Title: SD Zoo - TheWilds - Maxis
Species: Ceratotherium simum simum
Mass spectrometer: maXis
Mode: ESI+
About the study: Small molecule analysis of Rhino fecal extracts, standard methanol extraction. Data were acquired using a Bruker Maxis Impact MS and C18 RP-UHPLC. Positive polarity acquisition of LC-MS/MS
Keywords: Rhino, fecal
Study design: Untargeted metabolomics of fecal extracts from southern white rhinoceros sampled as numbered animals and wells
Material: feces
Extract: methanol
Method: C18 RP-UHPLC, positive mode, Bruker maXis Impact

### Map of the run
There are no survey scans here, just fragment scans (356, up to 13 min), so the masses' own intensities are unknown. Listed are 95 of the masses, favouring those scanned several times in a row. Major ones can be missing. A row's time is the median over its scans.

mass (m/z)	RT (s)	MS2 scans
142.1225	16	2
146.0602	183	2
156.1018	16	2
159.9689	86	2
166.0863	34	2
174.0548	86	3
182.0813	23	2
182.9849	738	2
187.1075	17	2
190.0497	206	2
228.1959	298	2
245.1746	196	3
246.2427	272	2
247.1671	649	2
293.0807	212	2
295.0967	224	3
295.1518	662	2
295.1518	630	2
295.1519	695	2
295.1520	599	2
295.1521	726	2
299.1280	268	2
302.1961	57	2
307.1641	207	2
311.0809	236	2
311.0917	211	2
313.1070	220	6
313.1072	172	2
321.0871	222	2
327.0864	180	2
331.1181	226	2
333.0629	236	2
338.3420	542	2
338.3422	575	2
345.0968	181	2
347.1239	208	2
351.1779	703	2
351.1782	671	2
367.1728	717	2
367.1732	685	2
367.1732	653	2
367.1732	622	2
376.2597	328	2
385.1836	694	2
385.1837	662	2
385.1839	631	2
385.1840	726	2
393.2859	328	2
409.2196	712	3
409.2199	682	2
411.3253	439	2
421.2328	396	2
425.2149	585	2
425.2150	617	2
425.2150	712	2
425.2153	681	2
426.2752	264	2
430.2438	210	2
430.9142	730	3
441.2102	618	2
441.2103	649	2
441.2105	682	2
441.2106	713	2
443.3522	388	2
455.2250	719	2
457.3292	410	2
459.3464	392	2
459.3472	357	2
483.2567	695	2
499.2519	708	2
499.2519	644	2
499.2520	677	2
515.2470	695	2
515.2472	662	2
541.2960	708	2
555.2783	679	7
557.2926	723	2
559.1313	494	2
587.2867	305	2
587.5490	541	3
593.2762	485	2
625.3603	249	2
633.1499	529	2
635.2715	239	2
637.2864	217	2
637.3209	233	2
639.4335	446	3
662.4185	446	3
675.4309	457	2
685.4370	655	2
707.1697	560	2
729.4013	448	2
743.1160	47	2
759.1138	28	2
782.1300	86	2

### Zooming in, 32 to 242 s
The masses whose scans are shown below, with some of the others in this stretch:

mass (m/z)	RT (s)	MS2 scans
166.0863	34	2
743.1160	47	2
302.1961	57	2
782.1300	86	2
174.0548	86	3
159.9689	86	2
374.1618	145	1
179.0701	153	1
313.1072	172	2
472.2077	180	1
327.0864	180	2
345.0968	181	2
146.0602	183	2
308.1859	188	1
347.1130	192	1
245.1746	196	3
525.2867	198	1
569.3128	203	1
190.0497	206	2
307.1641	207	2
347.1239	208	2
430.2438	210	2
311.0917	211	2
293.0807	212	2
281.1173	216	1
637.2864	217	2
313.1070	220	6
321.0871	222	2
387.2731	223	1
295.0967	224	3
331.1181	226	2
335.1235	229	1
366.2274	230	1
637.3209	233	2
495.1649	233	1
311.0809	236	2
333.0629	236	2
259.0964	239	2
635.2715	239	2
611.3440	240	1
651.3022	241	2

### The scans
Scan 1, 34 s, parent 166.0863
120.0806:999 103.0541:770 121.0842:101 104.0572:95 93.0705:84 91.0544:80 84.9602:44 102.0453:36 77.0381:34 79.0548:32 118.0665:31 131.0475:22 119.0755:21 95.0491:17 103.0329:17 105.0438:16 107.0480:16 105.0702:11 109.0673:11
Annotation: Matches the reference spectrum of Phenylalanine. Formula C9H11NO2, ion [M+H]+, structure NC(Cc1ccccc1)C(=O)O.
Fragment ions: 120.0806 C8H10N+ phenylalanine immonium; 107.0480 C7H7O+ (loss of C2H5NO); 103.0541 C8H7+ (loss of CH5NO2); 95.0491 C6H7O+ (loss of C3H5NO); 93.0705 C7H9+ (piece *Cc1ccccc1); 91.0544 C7H7+ benzyl/tropylium; 79.0548 C6H7+ (piece *c1ccccc1)

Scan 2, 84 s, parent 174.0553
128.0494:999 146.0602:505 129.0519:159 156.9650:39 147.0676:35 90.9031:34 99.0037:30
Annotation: Ion formula C10H8NO2+; adduct and structure open.
Fragment ions: 146.0602 C9H8NO+ (loss of CO); 128.0494 C9H6N+ (loss of CH2O2)

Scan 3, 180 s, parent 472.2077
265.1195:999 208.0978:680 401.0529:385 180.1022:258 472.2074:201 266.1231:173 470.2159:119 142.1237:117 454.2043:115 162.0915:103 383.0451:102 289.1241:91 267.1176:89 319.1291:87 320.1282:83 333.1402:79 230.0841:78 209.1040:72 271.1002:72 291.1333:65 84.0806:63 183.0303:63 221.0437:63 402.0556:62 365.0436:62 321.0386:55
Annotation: Ion formula C24H30N3O7+; adduct and structure open.

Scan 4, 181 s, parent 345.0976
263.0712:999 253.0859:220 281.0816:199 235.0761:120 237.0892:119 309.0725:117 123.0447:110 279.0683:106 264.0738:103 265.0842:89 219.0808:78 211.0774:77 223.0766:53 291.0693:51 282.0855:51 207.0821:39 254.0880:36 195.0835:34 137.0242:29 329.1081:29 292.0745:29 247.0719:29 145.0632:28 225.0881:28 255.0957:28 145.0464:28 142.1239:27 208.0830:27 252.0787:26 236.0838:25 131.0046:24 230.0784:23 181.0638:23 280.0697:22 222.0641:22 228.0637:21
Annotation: Ion formula C18H17O7+; adduct and structure open. Another ion of the same compound would help confirm this.
Fragment ions: 281.0816 C17H13O4+ (loss of CH2O2 + H2O); 265.0842 C17H13O3+ (loss of CH4O4); 263.0712 C17H11O3+; 253.0859 C16H13O3+ (loss of C2H4O4); 235.0761 C16H11O2+ (loss of C2H6O5); 219.0808 C16H11O+ (loss of C2H6O6)

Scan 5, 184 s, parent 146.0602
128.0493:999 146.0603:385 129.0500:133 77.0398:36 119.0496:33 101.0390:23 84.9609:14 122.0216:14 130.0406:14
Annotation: Ion formula C9H8NO+; adduct and structure open.
Fragment ions: 146.0603 precursor; 128.0493 C9H6N+ (loss of H2O)

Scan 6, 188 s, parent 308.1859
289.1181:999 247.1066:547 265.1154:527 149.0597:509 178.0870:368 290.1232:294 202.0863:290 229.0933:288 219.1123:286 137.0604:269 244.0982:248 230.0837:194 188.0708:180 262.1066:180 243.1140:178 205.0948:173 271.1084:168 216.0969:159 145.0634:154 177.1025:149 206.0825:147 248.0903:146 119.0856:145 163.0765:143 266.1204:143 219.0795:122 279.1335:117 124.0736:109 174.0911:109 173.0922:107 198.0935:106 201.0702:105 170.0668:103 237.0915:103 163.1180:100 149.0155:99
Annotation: Tentative composition C17H26NO4+. Much of the strong signal is not assigned to this ion.

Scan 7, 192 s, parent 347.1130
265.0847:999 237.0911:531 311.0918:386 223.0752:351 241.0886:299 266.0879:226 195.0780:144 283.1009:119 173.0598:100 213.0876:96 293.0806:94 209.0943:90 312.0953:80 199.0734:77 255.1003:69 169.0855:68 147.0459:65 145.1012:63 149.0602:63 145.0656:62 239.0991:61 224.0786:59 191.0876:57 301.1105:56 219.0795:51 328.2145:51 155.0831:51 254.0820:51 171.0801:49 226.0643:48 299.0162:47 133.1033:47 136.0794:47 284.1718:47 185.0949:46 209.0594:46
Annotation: Tentative composition C18H19O7+.
Fragment ions: 311.0918 C18H15O5+ (loss of 2 H2O); 293.0806 C18H13O4+ (loss of 3 H2O); 265.0847 C17H13O3+; 255.1003 C16H15O3+ (loss of C2H4O4); 237.0911 C16H13O2+ (loss of C2H6O5); 223.0752 C15H11O2+ (loss of C3H8O5); 219.0795 C16H11O+; 209.0594 C14H9O2+ (loss of C4H10O5); 185.0949 C13H13O+ (loss of C5H6O6); 173.0598 C11H9O2+ (loss of C7H10O5); 171.0801 C12H11O+ (loss of C6H8O6); 169.0855 C9H13O3+ (loss of C9H6O4); 149.0602 C9H9O2+ (loss of C9H10O5); 145.1012 C11H13+; 145.0656 C10H9O+

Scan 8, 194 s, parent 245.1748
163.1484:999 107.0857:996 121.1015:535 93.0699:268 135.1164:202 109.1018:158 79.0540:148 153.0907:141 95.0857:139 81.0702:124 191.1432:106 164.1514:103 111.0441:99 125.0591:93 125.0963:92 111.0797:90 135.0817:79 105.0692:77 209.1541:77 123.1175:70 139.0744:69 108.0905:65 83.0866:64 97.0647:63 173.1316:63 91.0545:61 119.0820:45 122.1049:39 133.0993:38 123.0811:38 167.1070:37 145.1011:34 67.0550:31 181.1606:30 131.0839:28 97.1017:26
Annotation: Likely formula C13H24O4 ([M+H]+, ion C13H25O4+).
Fragment ions: 209.1541 C13H21O2+ (loss of 2 H2O); 191.1432 C13H19O+ (loss of 3 H2O); 173.1316 C13H17+; 163.1484 C12H19+; 135.1164 C10H15+; 125.0963 C8H13O+ (loss of C5H12O3); 125.0591 C7H9O2+; 123.1175 C9H15+ (loss of C4H10O4); 121.1015 C9H13+; 111.0797 C7H11O+ (loss of C6H14O3); 111.0441 C6H7O2+; 109.1018 C8H13+ (loss of C5H12O4); 107.0857 C8H11+; 105.0692 C8H9+; 97.0647 C6H9O+ (loss of C7H16O3); 95.0857 C7H11+ (loss of C6H14O4); 93.0699 C7H9+; 91.0545 C7H7+; 81.0702 C6H9+ (loss of C7H16O4); 79.0540 C6H7+

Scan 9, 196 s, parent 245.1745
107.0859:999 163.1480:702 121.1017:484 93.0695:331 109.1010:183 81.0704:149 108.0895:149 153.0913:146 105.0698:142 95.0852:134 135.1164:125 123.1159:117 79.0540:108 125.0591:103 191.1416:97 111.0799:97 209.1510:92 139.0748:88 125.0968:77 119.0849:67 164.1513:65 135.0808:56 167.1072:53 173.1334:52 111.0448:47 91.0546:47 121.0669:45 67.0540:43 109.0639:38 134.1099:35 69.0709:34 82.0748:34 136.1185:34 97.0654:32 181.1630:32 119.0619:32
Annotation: Likely formula C13H24O4 ([M+H]+, ion C13H25O4+).
Fragment ions: 167.1072 C10H15O2+; 163.1480 C12H19+; 135.1164 C10H15+; 125.0968 C8H13O+ (loss of C5H12O3); 125.0591 C7H9O2+; 123.1159 C9H15+ (loss of C4H10O4); 121.1017 C9H13+; 119.0849 C9H11+; 111.0799 C7H11O+ (loss of C6H14O3); 111.0448 C6H7O2+; 109.1010 C8H13+ (loss of C5H12O4); 107.0859 C8H11+; 105.0698 C8H9+; 95.0852 C7H11+ (loss of C6H14O4); 93.0695 C7H9+; 91.0546 C7H7+; 81.0704 C6H9+ (loss of C7H16O4); 79.0540 C6H7+; 67.0540 C5H7+ (loss of C8H18O4)

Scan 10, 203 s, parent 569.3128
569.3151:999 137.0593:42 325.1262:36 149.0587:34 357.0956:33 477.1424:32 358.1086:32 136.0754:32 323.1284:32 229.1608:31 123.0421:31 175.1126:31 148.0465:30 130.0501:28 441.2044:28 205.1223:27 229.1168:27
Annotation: Tentative composition C24H50NaO13+. Another ion of the same compound would help confirm this.

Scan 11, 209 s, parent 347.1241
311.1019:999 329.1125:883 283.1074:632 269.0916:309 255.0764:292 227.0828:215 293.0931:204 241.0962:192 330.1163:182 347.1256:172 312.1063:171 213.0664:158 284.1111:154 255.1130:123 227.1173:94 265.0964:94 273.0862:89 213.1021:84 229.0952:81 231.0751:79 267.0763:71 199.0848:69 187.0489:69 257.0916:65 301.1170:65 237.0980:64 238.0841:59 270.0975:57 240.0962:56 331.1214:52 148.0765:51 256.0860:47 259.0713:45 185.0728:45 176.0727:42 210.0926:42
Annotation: Likely formula C17H18N2O6 ([M+H]+, ion C17H19N2O6+).
Candidates for C17H18N2O6 [M+H]+, with the chance of each: 0.20 O=Cc1cc(CCC(=O)O)c(Cc2[nH]c(C=O)cc2CCC(=O)O)[nH]1; 0.80 none of these
Fragment ions: 347.1256 precursor; 329.1125 C17H17N2O5+ (loss of H2O); 311.1019 C17H15N2O4+ (loss of 2 H2O); 301.1170 C16H17N2O4+ (loss of CH2O2); 293.0931 C17H13N2O3+ (loss of 3 H2O); 283.1074 C16H15N2O3+ (loss of CH2O2 + H2O); 273.0862 C14H13N2O4+ (loss of C3H6O2); 269.0916 C15H13N2O3+ (loss of C2H6O3); 267.0763 C15H11N2O3+; 265.0964 C16H13N2O2+; 259.0713 C13H11N2O4+ (loss of C4H8O2); 257.0916 C14H13N2O3+ (loss of C3H6O3); 255.1130 C15H15N2O2+ (loss of C2H4O4); 255.0764 C14H11N2O3+ (loss of C3H8O3); 241.0962 C14H13N2O2+ (loss of C3H6O4); 231.0751 C12H11N2O3+ (loss of C5H8O3); 227.1173 C14H15N2O+ (loss of C3H4O5); 213.1021 C13H13N2O+ (loss of C4H6O5); 213.0664 C12H9N2O2+ (loss of C5H10O4); 148.0765 C9H10NO+ (loss of C8H9NO5)

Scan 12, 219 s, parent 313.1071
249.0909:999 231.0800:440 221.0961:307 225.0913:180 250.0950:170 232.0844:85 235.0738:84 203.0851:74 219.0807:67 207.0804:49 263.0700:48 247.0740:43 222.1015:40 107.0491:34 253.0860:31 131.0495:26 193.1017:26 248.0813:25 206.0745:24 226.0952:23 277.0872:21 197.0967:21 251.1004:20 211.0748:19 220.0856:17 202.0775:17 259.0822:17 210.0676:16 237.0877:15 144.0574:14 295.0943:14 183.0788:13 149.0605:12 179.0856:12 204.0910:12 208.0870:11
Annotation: Likely formula C18H16O5 ([M+H]+, ion C18H17O5+).
Fragment ions: 263.0700 C17H11O3+; 249.0909 C17H13O2+ (loss of CH2O2 + H2O); 247.0740 C17H11O2+; 235.0738 C16H11O2+ (loss of C2H6O3); 231.0800 C17H11O+; 225.0913 C15H13O2+ (loss of C3H4O3); 221.0961 C16H13O+ (loss of C2H4O4); 219.0807 C16H11O+ (loss of C2H6O4); 207.0804 C15H11O+ (loss of C3H6O4); 203.0851 C16H11+ (loss of C2H6O5)

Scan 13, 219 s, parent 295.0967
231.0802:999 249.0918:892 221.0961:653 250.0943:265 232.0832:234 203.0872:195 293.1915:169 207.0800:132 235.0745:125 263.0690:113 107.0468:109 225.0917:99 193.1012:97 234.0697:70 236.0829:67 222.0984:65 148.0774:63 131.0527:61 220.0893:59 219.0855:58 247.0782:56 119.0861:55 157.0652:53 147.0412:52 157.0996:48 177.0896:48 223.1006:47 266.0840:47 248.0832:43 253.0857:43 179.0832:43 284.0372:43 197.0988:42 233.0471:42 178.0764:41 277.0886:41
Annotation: Elutes with scan 12, and together they fit one molecule, C18H16O5, as [M+H]+ there and [M+H-H2O]+ here. So this ion is probably C18H15O4+.
Fragment ions: 263.0690 C17H11O3+ (loss of CH4O); 253.0857 C16H13O3+ (loss of C2H2O); 249.0918 C17H13O2+ (loss of CH2O2); 235.0745 C16H11O2+ (loss of C2H4O2); 231.0802 C17H11O+ (loss of CH2O2 + H2O); 225.0917 C15H13O2+ (loss of C3H2O2); 221.0961 C16H13O+ (loss of C2H2O3); 207.0800 C15H11O+ (loss of C3H4O3); 193.1012 C15H13+ (loss of C3H2O4); 157.0652 C11H9O+ (loss of C7H6O3)

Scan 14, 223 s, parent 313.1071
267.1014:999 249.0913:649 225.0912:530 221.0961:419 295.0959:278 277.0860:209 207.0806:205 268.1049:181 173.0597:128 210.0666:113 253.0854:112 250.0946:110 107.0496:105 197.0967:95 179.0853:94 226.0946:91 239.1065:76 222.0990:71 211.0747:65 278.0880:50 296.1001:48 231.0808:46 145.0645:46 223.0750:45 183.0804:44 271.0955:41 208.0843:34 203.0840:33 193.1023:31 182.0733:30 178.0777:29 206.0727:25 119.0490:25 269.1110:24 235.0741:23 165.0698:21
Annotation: Ion formula C18H17O5+; adduct and structure open.
Fragment ions: 295.0959 C18H15O4+ (loss of H2O); 277.0860 C18H13O3+ (loss of 2 H2O); 271.0955 C16H15O4+ (loss of C2H2O); 267.1014 C17H15O3+ (loss of CH2O2); 253.0854 C16H13O3+ (loss of C2H4O2); 249.0913 C17H13O2+ (loss of CH2O2 + H2O); 239.1065 C16H15O2+ (loss of C2H2O3); 231.0808 C17H11O+; 225.0912 C15H13O2+ (loss of C3H4O3); 223.0750 C15H11O2+ (loss of C3H6O3); 221.0961 C16H13O+ (loss of C2H4O4); 211.0747 C14H11O2+ (loss of C4H6O3); 210.0666 C14H10O2+•; 207.0806 C15H11O+ (loss of C3H6O4); 197.0967 C14H13O+ (loss of C4H4O4); 183.0804 C13H11O+ (loss of C5H6O4); 179.0853 C14H11+ (loss of C4H6O5); 173.0597 C11H9O2+ (loss of C7H8O3); 145.0645 C10H9O+ (loss of C8H8O4); 107.0496 C7H7O+

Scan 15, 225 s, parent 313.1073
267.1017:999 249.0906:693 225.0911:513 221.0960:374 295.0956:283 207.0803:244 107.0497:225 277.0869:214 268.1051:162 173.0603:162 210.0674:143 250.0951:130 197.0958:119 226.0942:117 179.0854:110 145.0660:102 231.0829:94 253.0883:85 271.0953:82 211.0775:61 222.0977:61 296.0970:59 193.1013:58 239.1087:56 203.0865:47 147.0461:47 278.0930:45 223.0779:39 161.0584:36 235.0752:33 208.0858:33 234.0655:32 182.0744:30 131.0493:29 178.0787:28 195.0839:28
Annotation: Ion formula C18H17O5+; adduct and structure open.
Fragment ions: 295.0956 C18H15O4+ (loss of H2O); 277.0869 C18H13O3+ (loss of 2 H2O); 271.0953 C16H15O4+ (loss of C2H2O); 267.1017 C17H15O3+ (loss of CH2O2); 249.0906 C17H13O2+ (loss of CH2O2 + H2O); 225.0911 C15H13O2+ (loss of C3H4O3); 221.0960 C16H13O+ (loss of C2H4O4); 210.0674 C14H10O2+•; 207.0803 C15H11O+ (loss of C3H6O4); 197.0958 C14H13O+ (loss of C4H4O4); 193.1013 C15H13+ (loss of C3H4O5); 179.0854 C14H11+ (loss of C4H6O5); 173.0603 C11H9O2+ (loss of C7H8O3); 107.0497 C7H7O+

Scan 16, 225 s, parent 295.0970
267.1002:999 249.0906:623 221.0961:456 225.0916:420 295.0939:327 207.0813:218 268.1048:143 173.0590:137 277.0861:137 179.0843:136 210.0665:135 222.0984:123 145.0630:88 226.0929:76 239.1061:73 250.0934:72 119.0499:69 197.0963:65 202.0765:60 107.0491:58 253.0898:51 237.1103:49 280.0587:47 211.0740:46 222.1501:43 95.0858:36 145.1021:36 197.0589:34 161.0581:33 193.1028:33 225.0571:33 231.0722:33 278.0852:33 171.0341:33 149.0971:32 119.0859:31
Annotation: Elutes with scan 12, and together they fit one molecule, C18H16O5, as [M+H]+ there and [M+H-H2O]+ here. The ion is then C18H15O4+.
Fragment ions: 295.0939 precursor; 277.0861 C18H13O3+ (loss of H2O); 267.1002 C17H15O3+ (loss of CO); 249.0906 C17H13O2+ (loss of CH2O2); 239.1061 C16H15O2+ (loss of C2O2); 225.0916 C15H13O2+ (loss of C3H2O2); 221.0961 C16H13O+ (loss of C2H2O3); 211.0740 C14H11O2+ (loss of C4H4O2); 210.0665 C14H10O2+•; 207.0813 C15H11O+ (loss of C3H4O3); 197.0963 C14H13O+ (loss of C4H2O3); 179.0843 C14H11+ (loss of C4H4O4); 173.0590 C11H9O2+ (loss of C7H6O2); 119.0499 C8H7O+ (loss of C10H8O3); 107.0491 C7H7O+ (loss of C11H8O3)

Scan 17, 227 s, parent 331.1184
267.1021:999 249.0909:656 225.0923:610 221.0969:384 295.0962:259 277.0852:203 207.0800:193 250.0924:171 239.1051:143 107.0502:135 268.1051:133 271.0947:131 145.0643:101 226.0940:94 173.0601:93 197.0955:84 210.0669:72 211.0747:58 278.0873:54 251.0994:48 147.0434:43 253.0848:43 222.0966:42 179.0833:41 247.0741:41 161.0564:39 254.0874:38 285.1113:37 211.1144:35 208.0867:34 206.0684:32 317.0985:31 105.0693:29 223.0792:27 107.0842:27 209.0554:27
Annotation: Likely formula C18H18O6 ([M+H]+, ion C18H19O6+).
Fragment ions: 295.0962 C18H15O4+ (loss of 2 H2O); 277.0852 C18H13O3+ (loss of 3 H2O); 271.0947 C16H15O4+ (loss of C2H4O2); 267.1021 C17H15O3+ (loss of CH2O2 + H2O); 253.0848 C16H13O3+ (loss of C2H6O3); 249.0909 C17H13O2+; 247.0741 C17H11O2+; 239.1051 C16H15O2+ (loss of C2H4O4); 221.0969 C16H13O+ (loss of C2H6O5); 211.0747 C14H11O2+ (loss of C4H8O4); 207.0800 C15H11O+ (loss of C3H8O5); 197.0955 C14H13O+ (loss of C4H6O5); 173.0601 C11H9O2+ (loss of C7H10O4); 147.0434 C9H7O2+ (loss of C9H12O4); 145.0643 C10H9O+ (loss of C8H10O5)

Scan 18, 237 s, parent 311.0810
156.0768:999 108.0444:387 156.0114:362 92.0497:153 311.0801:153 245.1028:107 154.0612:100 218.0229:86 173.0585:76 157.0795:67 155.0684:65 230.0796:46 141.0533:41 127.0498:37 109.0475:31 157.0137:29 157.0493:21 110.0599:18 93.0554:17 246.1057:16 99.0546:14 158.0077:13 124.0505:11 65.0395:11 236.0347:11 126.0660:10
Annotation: Ion formula C12H15N4O4S+; adduct and structure open.
Fragment ions: 311.0801 precursor; 245.1028 C12H13N4O2+ (loss of H2O2S); 218.0229 C6H8N3O4S+ (loss of C6H7N); 156.0768 C6H10N3O2+ (loss of C6H5NO2S); 156.0114 C6H6NO2S+ (loss of C6H9N3O2); 154.0612 C6H8N3O2+ (loss of C6H7NO2S); 108.0444 C6H6NO+; 92.0497 C6H6N+

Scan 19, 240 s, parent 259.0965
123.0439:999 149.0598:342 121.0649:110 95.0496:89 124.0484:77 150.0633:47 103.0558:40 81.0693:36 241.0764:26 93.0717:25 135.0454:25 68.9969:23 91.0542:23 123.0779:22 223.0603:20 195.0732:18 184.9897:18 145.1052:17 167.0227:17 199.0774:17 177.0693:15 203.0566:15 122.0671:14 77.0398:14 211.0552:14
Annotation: Likely formula C15H14O4 ([M+H]+, ion C15H15O4+).
Candidates for C15H14O4 [M+H]+, with the chance of each: 0.35 Demethylvestitol, Oc1ccc(C2COc3cc(O)ccc3C2)c(O)c1; 0.03 3'-Hydroxyequol, Oc1ccc2c(c1)OCC(c1ccc(O)c(O)c1)C2; 0.62 none of these
Fragment ions: 149.0598 C9H9O2+ (loss of C6H6O2); 121.0649 C8H9O+ (loss of C7H6O3); 95.0496 C6H7O+ (loss of C9H8O3)

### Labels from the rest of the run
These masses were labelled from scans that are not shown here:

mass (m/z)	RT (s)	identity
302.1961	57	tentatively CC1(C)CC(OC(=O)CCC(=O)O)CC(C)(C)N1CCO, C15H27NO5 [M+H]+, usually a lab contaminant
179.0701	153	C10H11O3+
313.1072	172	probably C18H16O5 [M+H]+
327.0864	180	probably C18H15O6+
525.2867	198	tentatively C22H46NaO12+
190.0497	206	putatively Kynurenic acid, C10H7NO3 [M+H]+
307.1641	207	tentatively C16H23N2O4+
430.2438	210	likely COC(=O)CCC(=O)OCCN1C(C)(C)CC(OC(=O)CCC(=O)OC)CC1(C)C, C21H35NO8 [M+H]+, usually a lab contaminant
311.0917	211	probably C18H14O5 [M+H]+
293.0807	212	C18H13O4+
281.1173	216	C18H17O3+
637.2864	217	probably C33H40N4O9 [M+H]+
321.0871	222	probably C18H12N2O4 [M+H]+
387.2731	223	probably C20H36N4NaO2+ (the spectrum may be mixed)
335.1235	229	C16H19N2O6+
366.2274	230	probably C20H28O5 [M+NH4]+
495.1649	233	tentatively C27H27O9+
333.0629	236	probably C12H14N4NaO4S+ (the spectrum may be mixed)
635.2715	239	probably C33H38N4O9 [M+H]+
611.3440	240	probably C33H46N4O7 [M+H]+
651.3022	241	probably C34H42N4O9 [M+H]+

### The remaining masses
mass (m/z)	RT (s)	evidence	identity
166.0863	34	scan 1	putatively Phenylalanine, C9H11NO2 [M+H]+
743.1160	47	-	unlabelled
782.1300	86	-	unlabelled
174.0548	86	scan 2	C10H8NO2+
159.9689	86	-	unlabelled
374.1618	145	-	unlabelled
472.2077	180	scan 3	probably C24H30N3O7+
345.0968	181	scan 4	probably C18H17O7+
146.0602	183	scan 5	C9H8NO+
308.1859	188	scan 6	tentatively C17H26NO4+ (the spectrum may be mixed)
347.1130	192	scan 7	tentatively C18H19O7+
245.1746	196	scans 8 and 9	probably C13H24O4 [M+H]+
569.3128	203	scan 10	tentatively C24H50NaO13+
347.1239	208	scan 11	probably C17H18N2O6 [M+H]+
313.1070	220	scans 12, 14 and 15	probably C18H16O5 [M+H]+
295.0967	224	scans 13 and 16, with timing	probably [M+H-H2O]+ of the molecule that gives 313.1070 (C18H16O5)
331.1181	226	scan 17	probably C18H18O6 [M+H]+
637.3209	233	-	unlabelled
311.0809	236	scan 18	C12H15N4O4S+
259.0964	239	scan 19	probably C15H14O4 [M+H]+

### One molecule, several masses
- At 220 s, 2 masses probably come from one molecule, C18H16O5: 313.1070 [M+H]+ and 295.0967 [M+H-H2O]+.